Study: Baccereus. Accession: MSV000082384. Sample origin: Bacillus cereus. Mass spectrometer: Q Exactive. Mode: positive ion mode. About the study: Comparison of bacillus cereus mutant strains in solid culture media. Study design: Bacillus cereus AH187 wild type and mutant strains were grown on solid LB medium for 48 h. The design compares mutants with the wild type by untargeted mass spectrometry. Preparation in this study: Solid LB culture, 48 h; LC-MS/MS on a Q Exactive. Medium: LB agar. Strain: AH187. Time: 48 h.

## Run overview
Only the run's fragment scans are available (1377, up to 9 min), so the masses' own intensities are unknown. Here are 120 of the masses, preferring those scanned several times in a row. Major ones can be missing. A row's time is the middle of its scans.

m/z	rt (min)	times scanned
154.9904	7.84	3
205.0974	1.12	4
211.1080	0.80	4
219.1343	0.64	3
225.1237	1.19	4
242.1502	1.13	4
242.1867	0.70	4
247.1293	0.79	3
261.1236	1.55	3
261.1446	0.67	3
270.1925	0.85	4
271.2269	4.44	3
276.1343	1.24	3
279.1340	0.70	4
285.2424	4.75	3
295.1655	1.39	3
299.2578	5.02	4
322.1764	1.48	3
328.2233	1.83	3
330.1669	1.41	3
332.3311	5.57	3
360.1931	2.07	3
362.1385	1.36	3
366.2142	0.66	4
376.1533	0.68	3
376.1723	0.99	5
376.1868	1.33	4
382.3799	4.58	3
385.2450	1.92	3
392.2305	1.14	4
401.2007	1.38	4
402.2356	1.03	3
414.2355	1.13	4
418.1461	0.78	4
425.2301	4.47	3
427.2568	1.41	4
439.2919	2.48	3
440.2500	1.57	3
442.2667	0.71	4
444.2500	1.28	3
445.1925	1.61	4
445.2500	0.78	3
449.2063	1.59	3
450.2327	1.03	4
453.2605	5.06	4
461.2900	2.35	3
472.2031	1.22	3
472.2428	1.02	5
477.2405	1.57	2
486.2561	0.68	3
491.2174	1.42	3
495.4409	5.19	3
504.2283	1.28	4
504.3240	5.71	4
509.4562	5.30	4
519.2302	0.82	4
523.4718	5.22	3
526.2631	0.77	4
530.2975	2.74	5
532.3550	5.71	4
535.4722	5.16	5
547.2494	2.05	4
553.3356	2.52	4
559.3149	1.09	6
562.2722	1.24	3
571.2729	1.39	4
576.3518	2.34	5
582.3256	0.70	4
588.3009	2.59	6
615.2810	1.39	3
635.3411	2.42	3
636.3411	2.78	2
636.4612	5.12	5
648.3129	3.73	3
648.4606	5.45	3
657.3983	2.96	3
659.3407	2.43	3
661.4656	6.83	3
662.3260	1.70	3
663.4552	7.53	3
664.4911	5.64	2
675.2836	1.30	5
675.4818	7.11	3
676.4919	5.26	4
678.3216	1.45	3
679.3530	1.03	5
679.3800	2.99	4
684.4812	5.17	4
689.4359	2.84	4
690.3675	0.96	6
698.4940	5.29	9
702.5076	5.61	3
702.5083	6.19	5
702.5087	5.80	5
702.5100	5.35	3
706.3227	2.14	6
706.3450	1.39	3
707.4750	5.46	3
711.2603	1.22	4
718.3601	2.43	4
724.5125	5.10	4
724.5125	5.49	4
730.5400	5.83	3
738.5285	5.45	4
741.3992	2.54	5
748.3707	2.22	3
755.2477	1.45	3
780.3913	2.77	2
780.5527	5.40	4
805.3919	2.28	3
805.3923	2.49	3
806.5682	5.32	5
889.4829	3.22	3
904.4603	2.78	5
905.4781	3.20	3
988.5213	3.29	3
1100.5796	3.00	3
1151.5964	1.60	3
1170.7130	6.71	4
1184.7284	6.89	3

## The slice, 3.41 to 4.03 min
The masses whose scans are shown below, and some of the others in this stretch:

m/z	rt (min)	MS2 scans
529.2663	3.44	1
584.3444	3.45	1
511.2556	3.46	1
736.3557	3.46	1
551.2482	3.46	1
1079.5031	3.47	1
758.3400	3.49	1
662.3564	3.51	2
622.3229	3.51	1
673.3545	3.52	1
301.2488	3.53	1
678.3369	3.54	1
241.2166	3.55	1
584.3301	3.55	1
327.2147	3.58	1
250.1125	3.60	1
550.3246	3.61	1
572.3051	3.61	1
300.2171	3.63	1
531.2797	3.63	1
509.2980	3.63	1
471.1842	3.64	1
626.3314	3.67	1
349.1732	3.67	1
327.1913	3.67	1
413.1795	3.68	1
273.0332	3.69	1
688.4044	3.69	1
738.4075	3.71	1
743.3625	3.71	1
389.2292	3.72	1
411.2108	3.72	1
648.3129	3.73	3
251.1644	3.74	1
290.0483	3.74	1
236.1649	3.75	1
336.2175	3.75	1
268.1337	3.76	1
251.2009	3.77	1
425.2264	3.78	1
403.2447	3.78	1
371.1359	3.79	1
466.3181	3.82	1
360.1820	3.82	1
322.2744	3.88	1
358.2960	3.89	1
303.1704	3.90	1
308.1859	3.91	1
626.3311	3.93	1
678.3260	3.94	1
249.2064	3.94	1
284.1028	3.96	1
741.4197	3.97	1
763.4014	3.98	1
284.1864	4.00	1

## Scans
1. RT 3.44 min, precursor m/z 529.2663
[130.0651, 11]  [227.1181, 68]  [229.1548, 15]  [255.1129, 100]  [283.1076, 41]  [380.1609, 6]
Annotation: Ion C27H37N4O7+, likely [M+H]+ of C27H36N4O7; structure open. Another ion of the same compound would help confirm this. (p = 0.80).
Fragment ions: m/z 130.0651 C9H8N+; m/z 227.1181 C14H15N2O+; m/z 229.1548 C11H21N2O3+; m/z 255.1129 C15H15N2O2+; m/z 283.1076 C16H15N2O3+; m/z 380.1609 C21H22N3O4+

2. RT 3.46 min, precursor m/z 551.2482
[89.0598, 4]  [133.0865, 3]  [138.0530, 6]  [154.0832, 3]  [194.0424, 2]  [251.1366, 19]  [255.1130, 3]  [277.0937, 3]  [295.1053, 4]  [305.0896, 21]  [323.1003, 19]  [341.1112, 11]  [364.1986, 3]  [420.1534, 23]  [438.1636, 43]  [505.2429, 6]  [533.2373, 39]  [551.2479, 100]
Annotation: Elutes with scan 1, and together they fit one molecule, C27H36N4O7, as [M+H]+ there and [M+Na]+ here. That would make the ion C27H36N4NaO7+.
Fragment ions: m/z 138.0530 C5H9NNaO2+; m/z 194.0424 C7H9NNaO4+; m/z 251.1366 C11H20N2NaO3+; m/z 255.1130 C15H15N2O2+; m/z 295.1053 C15H16N2NaO3+; m/z 341.1112 C16H18N2NaO5+; m/z 364.1986 C20H27N3NaO2+; m/z 420.1534 C21H23N3NaO5+; m/z 438.1636 C21H25N3NaO6+; m/z 505.2429 C26H34N4NaO5+; m/z 533.2373 C27H34N4NaO6+; m/z 551.2479 precursor

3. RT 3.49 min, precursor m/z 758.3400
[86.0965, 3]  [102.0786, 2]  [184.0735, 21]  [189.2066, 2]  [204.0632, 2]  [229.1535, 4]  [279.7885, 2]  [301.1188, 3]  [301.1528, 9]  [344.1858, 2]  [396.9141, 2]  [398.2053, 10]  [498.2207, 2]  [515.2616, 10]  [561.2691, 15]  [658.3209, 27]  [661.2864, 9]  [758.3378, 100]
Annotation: Fragments with one fitting formula: 86.0965 C5H12N+.

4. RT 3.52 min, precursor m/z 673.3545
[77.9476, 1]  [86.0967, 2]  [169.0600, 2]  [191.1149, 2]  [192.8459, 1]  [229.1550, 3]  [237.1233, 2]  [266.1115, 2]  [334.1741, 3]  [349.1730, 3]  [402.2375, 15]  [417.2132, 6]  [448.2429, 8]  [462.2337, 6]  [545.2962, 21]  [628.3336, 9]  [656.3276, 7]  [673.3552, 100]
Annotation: Tentative composition C31H50N6NaO9+. (p = 0.51).
Fragment ions: m/z 86.0967 C5H12N+; m/z 169.0600 C7H9N2O3+; m/z 229.1550 C11H21N2O3+; m/z 237.1233 C12H17N2O3+; m/z 266.1115 C10H17N3NaO4+; m/z 334.1741 C15H25N3NaO4+; m/z 628.3336 C30H47N5NaO8+; m/z 656.3276 C31H47N5NaO9+; m/z 673.3552 precursor

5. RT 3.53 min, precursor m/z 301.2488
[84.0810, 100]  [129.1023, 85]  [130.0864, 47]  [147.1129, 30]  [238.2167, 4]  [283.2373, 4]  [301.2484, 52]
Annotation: Tentatively Lys-C10:0, CCCCCCCCCC(=O)NC(CCCCN)C(=O)O (C16H32N2O3, [M+H]+). (p = 0.66). Class: Carboxylic acids and derivatives.
Fragment ions: m/z 84.0810 C5H10N+; m/z 129.1023 C6H13N2O+; m/z 130.0864 C6H12NO2+; m/z 147.1129 C6H15N2O2+; m/z 238.2167 C15H28NO+; m/z 283.2373 C16H31N2O2+; m/z 301.2484 precursor
Chance of each structure for C16H32N2O3 [M+H]+: Lys-C10:0, CCCCCCCCCC(=O)NC(CCCCN)C(=O)O (0.66); something else (0.34)

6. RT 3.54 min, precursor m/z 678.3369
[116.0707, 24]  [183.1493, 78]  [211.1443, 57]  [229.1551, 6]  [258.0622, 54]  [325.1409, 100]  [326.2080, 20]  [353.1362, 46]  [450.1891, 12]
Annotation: Tentative formulas, best first: C35H49N3NaO9+ 0.28. Fragments with one fitting formula: 116.0707 C5H10NO2+.

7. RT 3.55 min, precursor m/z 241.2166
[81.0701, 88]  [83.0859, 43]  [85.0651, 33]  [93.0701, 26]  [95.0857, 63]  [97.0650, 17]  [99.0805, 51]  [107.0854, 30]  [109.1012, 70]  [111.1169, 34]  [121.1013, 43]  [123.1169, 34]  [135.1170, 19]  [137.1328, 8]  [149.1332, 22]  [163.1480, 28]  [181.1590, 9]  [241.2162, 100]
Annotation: Ion C15H29O2+, likely [M+H]+ of C15H28O2; structure open. (p = 0.87).
Fragment ions: m/z 81.0701 C6H9+; m/z 83.0859 C6H11+; m/z 85.0651 C5H9O+; m/z 93.0701 C7H9+; m/z 95.0857 C7H11+; m/z 97.0650 C6H9O+; m/z 99.0805 C6H11O+; m/z 107.0854 C8H11+; m/z 109.1012 C8H13+; m/z 111.1169 C8H15+; m/z 121.1013 C9H13+; m/z 123.1169 C9H15+; m/z 137.1328 C10H17+; m/z 163.1480 C12H19+; m/z 181.1590 C12H21O+; m/z 241.2162 precursor

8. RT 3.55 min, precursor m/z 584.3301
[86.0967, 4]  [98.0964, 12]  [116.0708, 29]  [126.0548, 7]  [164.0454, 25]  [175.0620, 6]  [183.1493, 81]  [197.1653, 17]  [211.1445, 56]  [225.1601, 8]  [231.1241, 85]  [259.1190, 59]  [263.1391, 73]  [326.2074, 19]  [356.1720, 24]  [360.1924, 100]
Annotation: Fragments with one fitting formula: 126.0548 C6H8NO2+, 116.0708 C5H10NO2+, 98.0964 C6H12N+.

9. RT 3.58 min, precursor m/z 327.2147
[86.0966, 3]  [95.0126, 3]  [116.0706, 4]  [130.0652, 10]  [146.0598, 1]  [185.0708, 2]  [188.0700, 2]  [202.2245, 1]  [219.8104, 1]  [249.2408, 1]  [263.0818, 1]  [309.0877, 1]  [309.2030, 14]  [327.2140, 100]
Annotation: Losses from the precursor: H2O to 309.2030. Fragments with one fitting formula: 130.0652 C9H8N+, 116.0706 C5H10NO2+, 95.0126 C5H3O2+, 86.0966 C5H12N+. Commonly read as 130.0652 (indole methylene), 86.0966 (leucine or isoleucine immonium), though other structures fit.

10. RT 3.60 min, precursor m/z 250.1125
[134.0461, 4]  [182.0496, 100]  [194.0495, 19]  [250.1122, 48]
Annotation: Tentatively N-(3-methylbut-2-enyl)-2-methylsulfanyl-7H-purin-6-amine, CSc1nc(NCC=C(C)C)c2[nH]cnc2n1 (C11H15N5S, [M+H]+). (p = 0.61).
Fragment ions: m/z 134.0461 C5H4N5+; m/z 182.0496 C6H8N5S+; m/z 194.0495 C7H8N5S+; m/z 250.1122 precursor
Chance of each structure for C11H15N5S [M+H]+: N-(3-methylbut-2-enyl)-2-methylsulfanyl-7H-purin-6-amine, CSc1nc(NCC=C(C)C)c2[nH]cnc2n1 (0.61); something else (0.39)

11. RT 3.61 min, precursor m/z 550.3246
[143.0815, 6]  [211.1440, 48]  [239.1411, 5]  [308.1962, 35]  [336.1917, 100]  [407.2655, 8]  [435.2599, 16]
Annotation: Tentative composition C27H44N5O7+. Another ion of the same compound would help confirm this. (p = 0.79).
Fragment ions: m/z 143.0815 C6H11N2O2+; m/z 211.1440 C11H19N2O2+; m/z 308.1962 C16H26N3O3+; m/z 336.1917 C17H26N3O4+; m/z 407.2655 C21H35N4O4+; m/z 435.2599 C22H35N4O5+

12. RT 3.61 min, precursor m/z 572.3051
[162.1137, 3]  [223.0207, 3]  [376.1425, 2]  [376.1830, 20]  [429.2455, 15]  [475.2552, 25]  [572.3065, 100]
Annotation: Tentative composition C27H43N5NaO7+. (p = 0.81).
Fragment ions: m/z 223.0207 C8H8NaO6+; m/z 475.2552 C24H35N4O6+; m/z 572.3065 precursor

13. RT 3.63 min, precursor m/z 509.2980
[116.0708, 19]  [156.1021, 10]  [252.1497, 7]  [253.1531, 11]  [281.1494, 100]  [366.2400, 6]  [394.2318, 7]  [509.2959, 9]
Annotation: Ion C25H41N4O7+, likely [M+H]+ of C25H40N4O7; structure open. (p = 0.90).
Fragment ions: m/z 116.0708 C5H10NO2+; m/z 156.1021 C8H14NO2+; m/z 252.1497 C16H18N3+; m/z 281.1494 C14H21N2O4+; m/z 366.2400 C19H32N3O4+; m/z 509.2959 precursor

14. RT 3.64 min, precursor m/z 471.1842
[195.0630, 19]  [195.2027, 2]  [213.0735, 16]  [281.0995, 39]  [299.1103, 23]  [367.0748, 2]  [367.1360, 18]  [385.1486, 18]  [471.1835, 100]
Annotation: Likely CC(O)CC(=O)OC(C)CC(=O)OC(C)CC(=O)OC(C)CC(=O)OC(C)CC(=O)O (C20H32O11, [M+Na]+). (p = 0.78). Class: Carboxylic acids and derivatives.
Fragment ions: m/z 195.0630 C8H12NaO4+; m/z 213.0735 C8H14NaO5+; m/z 281.0995 C12H18NaO6+; m/z 299.1103 C12H20NaO7+; m/z 367.1360 C16H24NaO8+; m/z 471.1835 precursor
Chance of each structure for C20H32O11 [M+Na]+: CC(O)CC(=O)OC(C)CC(=O)OC(C)CC(=O)OC(C)CC(=O)OC(C)CC(=O)O (0.78); something else (0.22)

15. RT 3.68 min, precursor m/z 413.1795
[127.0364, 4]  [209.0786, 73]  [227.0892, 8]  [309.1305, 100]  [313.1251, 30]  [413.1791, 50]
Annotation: Tentative composition C18H30NaO9+. This scan alone may not settle the call. (p = 0.51).
Fragment ions: m/z 127.0364 C4H8NaO3+; m/z 209.0786 C9H14NaO4+; m/z 227.0892 C9H16NaO5+; m/z 309.1305 C14H22NaO6+; m/z 313.1251 C13H22NaO7+; m/z 413.1791 precursor

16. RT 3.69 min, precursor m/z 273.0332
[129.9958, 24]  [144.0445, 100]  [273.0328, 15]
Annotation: Likely Indolokine A5, O=C(O)c1csc(C(=O)c2c[nH]c3ccccc23)n1 (C13H8N2O3S, [M+H]+). (p = 0.73).
Fragment ions: m/z 129.9958 C4H4NO2S+ (*c1nc(C(=O)O)cs1); m/z 144.0445 C9H6NO+ (*C(=O)c1c[nH]c2ccccc12); m/z 273.0328 precursor
Chance of each structure for C13H8N2O3S [M+H]+: Indolokine A5, O=C(O)c1csc(C(=O)c2c[nH]c3ccccc23)n1 (0.73); 1H-indole-3-carbonyl 1,3-thiazole-4-carboxylate, O=C(OC(=O)c1c[nH]c2ccccc12)c1cscn1 (0.03); something else (0.24)

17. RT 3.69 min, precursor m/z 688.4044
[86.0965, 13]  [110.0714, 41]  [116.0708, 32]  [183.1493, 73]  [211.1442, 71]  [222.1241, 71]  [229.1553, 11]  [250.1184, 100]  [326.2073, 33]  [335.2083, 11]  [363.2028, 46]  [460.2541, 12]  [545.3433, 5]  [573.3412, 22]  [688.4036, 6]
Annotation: Tentative composition C34H54N7O8+. (p = 0.54).
Fragment ions: m/z 86.0965 C5H12N+; m/z 110.0714 C5H8N3+; m/z 116.0708 C5H10NO2+; m/z 183.1493 C10H19N2O+; m/z 211.1442 C11H19N2O2+; m/z 222.1241 C11H16N3O2+; m/z 229.1553 C11H21N2O3+; m/z 250.1184 C12H16N3O3+; m/z 326.2073 C16H28N3O4+; m/z 335.2083 C17H27N4O3+; m/z 460.2541 C23H34N5O5+; m/z 545.3433 C28H45N6O5+; m/z 688.4036 precursor

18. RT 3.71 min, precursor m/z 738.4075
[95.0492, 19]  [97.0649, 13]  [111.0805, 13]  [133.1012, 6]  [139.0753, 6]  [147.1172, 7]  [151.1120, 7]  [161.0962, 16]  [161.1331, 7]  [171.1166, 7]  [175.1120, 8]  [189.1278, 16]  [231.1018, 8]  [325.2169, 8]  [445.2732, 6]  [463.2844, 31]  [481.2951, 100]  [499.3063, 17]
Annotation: Neutral formula C38H56O13 ([M+NH4]+); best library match Cucurbitacin B 2-O-beta-D-glucoside, SMILES CC(=O)OC(C)(C)C=CC(=O)C(C)(O)C1C(O)CC2(C)C3CC=C4C(CC(OC5OC(CO)C(O)C(O)C5O)C(=O)C4(C)C)C3(C)C(=O)CC12C. Regioisomers cannot be ruled out by MS2.
Fragment ions: m/z 95.0492 C6H7O+; m/z 97.0649 C6H9O+; m/z 111.0805 C7H11O+; m/z 133.1012 C10H13+; m/z 139.0753 C8H11O2+; m/z 147.1172 C11H15+; m/z 151.1120 C10H15O+; m/z 161.0962 C11H13O+; m/z 161.1331 C12H17+; m/z 171.1166 C13H15+; m/z 175.1120 C12H15O+; m/z 189.1278 C13H17O+; m/z 231.1018 C14H15O3+; m/z 325.2169 C22H29O2+; m/z 481.2951 C30H41O5+

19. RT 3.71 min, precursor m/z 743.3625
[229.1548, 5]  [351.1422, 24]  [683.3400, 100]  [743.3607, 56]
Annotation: Elutes with scan 18, and together they fit one molecule, C38H56O13, as [M+NH4]+ there and [M+Na]+ here. So this ion is probably C38H56NaO13+.
Fragment ions: m/z 351.1422 C16H24NaO7+; m/z 683.3400 C36H52NaO11+; m/z 743.3607 precursor

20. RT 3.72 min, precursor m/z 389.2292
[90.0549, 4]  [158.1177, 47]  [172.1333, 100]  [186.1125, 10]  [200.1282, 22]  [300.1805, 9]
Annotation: Tentative composition C18H33N2O7+. (p = 0.66).
Fragment ions: m/z 90.0549 C3H8NO2+; m/z 158.1177 C8H16NO2+; m/z 172.1333 C9H18NO2+; m/z 186.1125 C9H16NO3+; m/z 200.1282 C10H18NO3+; m/z 300.1805 C15H26NO5+

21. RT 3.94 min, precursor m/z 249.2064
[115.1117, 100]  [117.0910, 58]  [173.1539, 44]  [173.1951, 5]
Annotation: Ion C13H29O4+, likely [M+H]+ of C13H28O4; structure open. (p = 0.98). Class: Organooxygen compounds.
Fragment ions: m/z 115.1117 C7H15O+; m/z 117.0910 C6H13O2+; m/z 173.1539 C10H21O2+

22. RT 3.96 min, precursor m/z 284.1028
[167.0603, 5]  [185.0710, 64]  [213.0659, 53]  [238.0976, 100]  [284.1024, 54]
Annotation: Ion C15H14N3O3+, likely [M+H]+ of C15H13N3O3; structure open. (p = 1.00).
Fragment ions: m/z 167.0603 C11H7N2+; m/z 185.0710 C11H9N2O+; m/z 213.0659 C12H9N2O2+; m/z 238.0976 C14H12N3O+; m/z 284.1024 precursor
Chance of each structure for C15H13N3O3 [M+H]+: 2-(9H-pyrido[3,4-b]indole-3-carbonylamino)propanoic acid, CC(NC(=O)c1cc2c(cn1)[nH]c1ccccc12)C(=O)O (0.29); CC(NC(=O)c1nccc2c1[nH]c1ccccc12)C(=O)O (in silico) (0.15); something else (0.56)

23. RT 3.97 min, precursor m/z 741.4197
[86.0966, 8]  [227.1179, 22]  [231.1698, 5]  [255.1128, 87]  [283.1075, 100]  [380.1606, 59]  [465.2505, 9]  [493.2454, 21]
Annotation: Tentative composition C38H57N6O9+. Another ion of the same compound would help confirm this. (p = 0.72).
Fragment ions: m/z 86.0966 C5H12N+; m/z 227.1179 C14H15N2O+; m/z 231.1698 C11H23N2O3+; m/z 255.1128 C15H15N2O2+; m/z 283.1075 C16H15N2O3+; m/z 380.1606 C21H22N3O4+

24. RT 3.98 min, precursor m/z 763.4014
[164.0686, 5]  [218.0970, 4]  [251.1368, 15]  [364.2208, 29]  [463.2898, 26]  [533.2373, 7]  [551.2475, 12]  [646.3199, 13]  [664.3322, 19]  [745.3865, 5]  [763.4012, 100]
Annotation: Ion C38H56N6NaO9+, likely [M+Na]+ of C38H56N6O9; structure open. (p = 0.73).
Fragment ions: m/z 164.0686 C7H11NNaO2+; m/z 218.0970 C16H12N+; m/z 251.1368 C11H20N2NaO3+; m/z 646.3199 C33H45N5NaO7+; m/z 763.4012 precursor

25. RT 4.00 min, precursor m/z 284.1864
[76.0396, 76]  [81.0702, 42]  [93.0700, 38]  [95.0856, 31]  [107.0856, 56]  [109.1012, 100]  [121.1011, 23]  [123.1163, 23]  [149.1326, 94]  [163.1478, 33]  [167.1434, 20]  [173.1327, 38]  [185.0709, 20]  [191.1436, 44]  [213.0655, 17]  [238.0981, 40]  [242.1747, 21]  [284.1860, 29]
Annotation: Composition C15H26NO4+; not identified further. (p = 1.00). Class: Carboxylic acids and derivatives.
Fragment ions: m/z 76.0396 C2H6NO2+; m/z 81.0702 C6H9+; m/z 93.0700 C7H9+; m/z 95.0856 C7H11+; m/z 107.0856 C8H11+; m/z 109.1012 C8H13+; m/z 121.1011 C9H13+; m/z 123.1163 C9H15+; m/z 149.1326 C11H17+; m/z 163.1478 C12H19+; m/z 167.1434 C11H19O+; m/z 173.1327 C13H17+; m/z 191.1436 C13H19O+; m/z 242.1747 C13H24NO3+; m/z 284.1860 precursor

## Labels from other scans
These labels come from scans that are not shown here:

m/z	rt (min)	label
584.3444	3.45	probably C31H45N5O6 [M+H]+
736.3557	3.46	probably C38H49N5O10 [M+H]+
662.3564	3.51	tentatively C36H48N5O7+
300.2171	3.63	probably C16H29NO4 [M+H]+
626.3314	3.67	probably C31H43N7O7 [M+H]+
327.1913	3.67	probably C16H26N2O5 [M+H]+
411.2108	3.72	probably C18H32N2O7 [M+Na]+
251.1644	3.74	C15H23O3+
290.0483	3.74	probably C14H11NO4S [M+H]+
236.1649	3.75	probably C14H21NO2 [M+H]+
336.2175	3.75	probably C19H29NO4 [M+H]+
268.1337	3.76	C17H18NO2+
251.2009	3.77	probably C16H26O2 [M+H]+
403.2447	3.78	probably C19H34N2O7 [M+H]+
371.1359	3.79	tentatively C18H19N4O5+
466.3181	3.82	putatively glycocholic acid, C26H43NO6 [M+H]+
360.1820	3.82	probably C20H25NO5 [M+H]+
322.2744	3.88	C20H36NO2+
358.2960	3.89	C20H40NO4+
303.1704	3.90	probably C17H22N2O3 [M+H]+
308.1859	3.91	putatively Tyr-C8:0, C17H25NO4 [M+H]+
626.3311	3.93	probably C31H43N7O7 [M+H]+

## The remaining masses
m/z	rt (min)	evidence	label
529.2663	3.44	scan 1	probably C27H36N4O7 [M+H]+
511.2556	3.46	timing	probably [M+H-H2O]+ of the molecule that gives 529.2663 (C27H36N4O7)
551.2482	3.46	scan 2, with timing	probably [M+Na]+ of the molecule that gives 529.2663 (C27H36N4O7)
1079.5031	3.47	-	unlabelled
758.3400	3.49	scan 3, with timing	probably [M+Na]+ of the molecule that gives 736.3557 (C38H49N5O10)
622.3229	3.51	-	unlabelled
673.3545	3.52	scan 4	tentatively C31H50N6NaO9+
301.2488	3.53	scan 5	tentatively Lys-C10:0, C16H32N2O3 [M+H]+
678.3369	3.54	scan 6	unlabelled
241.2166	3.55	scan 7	probably C15H28O2 [M+H]+
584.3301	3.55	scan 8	unlabelled
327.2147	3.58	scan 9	unlabelled
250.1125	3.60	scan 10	tentatively N-(3-methylbut-2-enyl)-2-methylsulfanyl-7H-purin-6-amine, C11H15N5S [M+H]+
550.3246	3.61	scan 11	tentatively C27H44N5O7+
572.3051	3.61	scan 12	tentatively C27H43N5NaO7+
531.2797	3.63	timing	probably [M+Na]+ of the molecule that gives 509.2980 (C25H40N4O7)
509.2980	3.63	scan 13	probably C25H40N4O7 [M+H]+
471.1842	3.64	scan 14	likely CC(O)CC(=O)OC(C)CC(=O)OC(C)CC(=O)OC(C)CC(=O)OC(C)CC(=O)O, C20H32O11 [M+Na]+
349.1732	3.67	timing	probably [M+Na]+ of the molecule that gives 327.1913 (C16H26N2O5)
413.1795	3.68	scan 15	tentatively C18H30NaO9+
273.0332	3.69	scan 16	likely Indolokine A5, C13H8N2O3S [M+H]+
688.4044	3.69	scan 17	tentatively C34H54N7O8+
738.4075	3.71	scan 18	putatively Cucurbitacin B 2-O-beta-D-glucoside or an isomer, C38H56O13 [M+NH4]+
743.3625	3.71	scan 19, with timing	probably [M+Na]+ of the molecule that gives 738.4075 (putatively Cucurbitacin B 2-O-beta-D-glucoside or an isomer)
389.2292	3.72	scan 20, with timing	probably [M+H]+ of the molecule that gives 411.2108 (C18H32N2O7)
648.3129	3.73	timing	probably [M+Na]+ of the molecule that gives 626.3314 (C31H43N7O7)
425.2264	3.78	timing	probably [M+Na]+ of the molecule that gives 403.2447 (C19H34N2O7)
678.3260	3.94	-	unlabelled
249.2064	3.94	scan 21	probably C13H28O4 [M+H]+
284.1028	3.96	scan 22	probably C15H13N3O3 [M+H]+
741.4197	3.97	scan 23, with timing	probably [M+H]+ of the molecule that gives 763.4014 (C38H56N6O9)
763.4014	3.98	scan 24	probably C38H56N6O9 [M+Na]+
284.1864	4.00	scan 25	C15H26NO4+

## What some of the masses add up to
- At 3.44 min, 3 masses probably come from one molecule, C27H36N4O7: 529.2663 [M+H]+, 551.2482 [M+Na]+ and 511.2556 [M+H-H2O]+.
- At 3.46 min, 2 masses probably come from one molecule, C38H49N5O10: 736.3557 [M+H]+ and 758.3400 [M+Na]+.
- At 3.63 min, 2 masses probably come from one molecule, C25H40N4O7: 509.2980 [M+H]+ and 531.2797 [M+Na]+.
- At 3.67 min, 2 masses probably come from one molecule, C31H43N7O7: 626.3314 [M+H]+ and 648.3129 [M+Na]+.
- At 3.67 min, 2 masses probably come from one molecule, C16H26N2O5: 327.1913 [M+H]+ and 349.1732 [M+Na]+.
- At 3.71 min, 2 masses probably come from one molecule, putatively Cucurbitacin B 2-O-beta-D-glucoside or an isomer (C38H56O13): 738.4075 [M+NH4]+ and 743.3625 [M+Na]+.
- At 3.72 min, 2 masses probably come from one molecule, C18H32N2O7: 411.2108 [M+Na]+ and 389.2292 [M+H]+.
- At 3.78 min, 2 masses probably come from one molecule, C19H34N2O7: 403.2447 [M+H]+ and 425.2264 [M+Na]+.
- At 3.98 min, 2 masses probably come from one molecule, C38H56N6O9: 763.4014 [M+Na]+ and 741.4197 [M+H]+.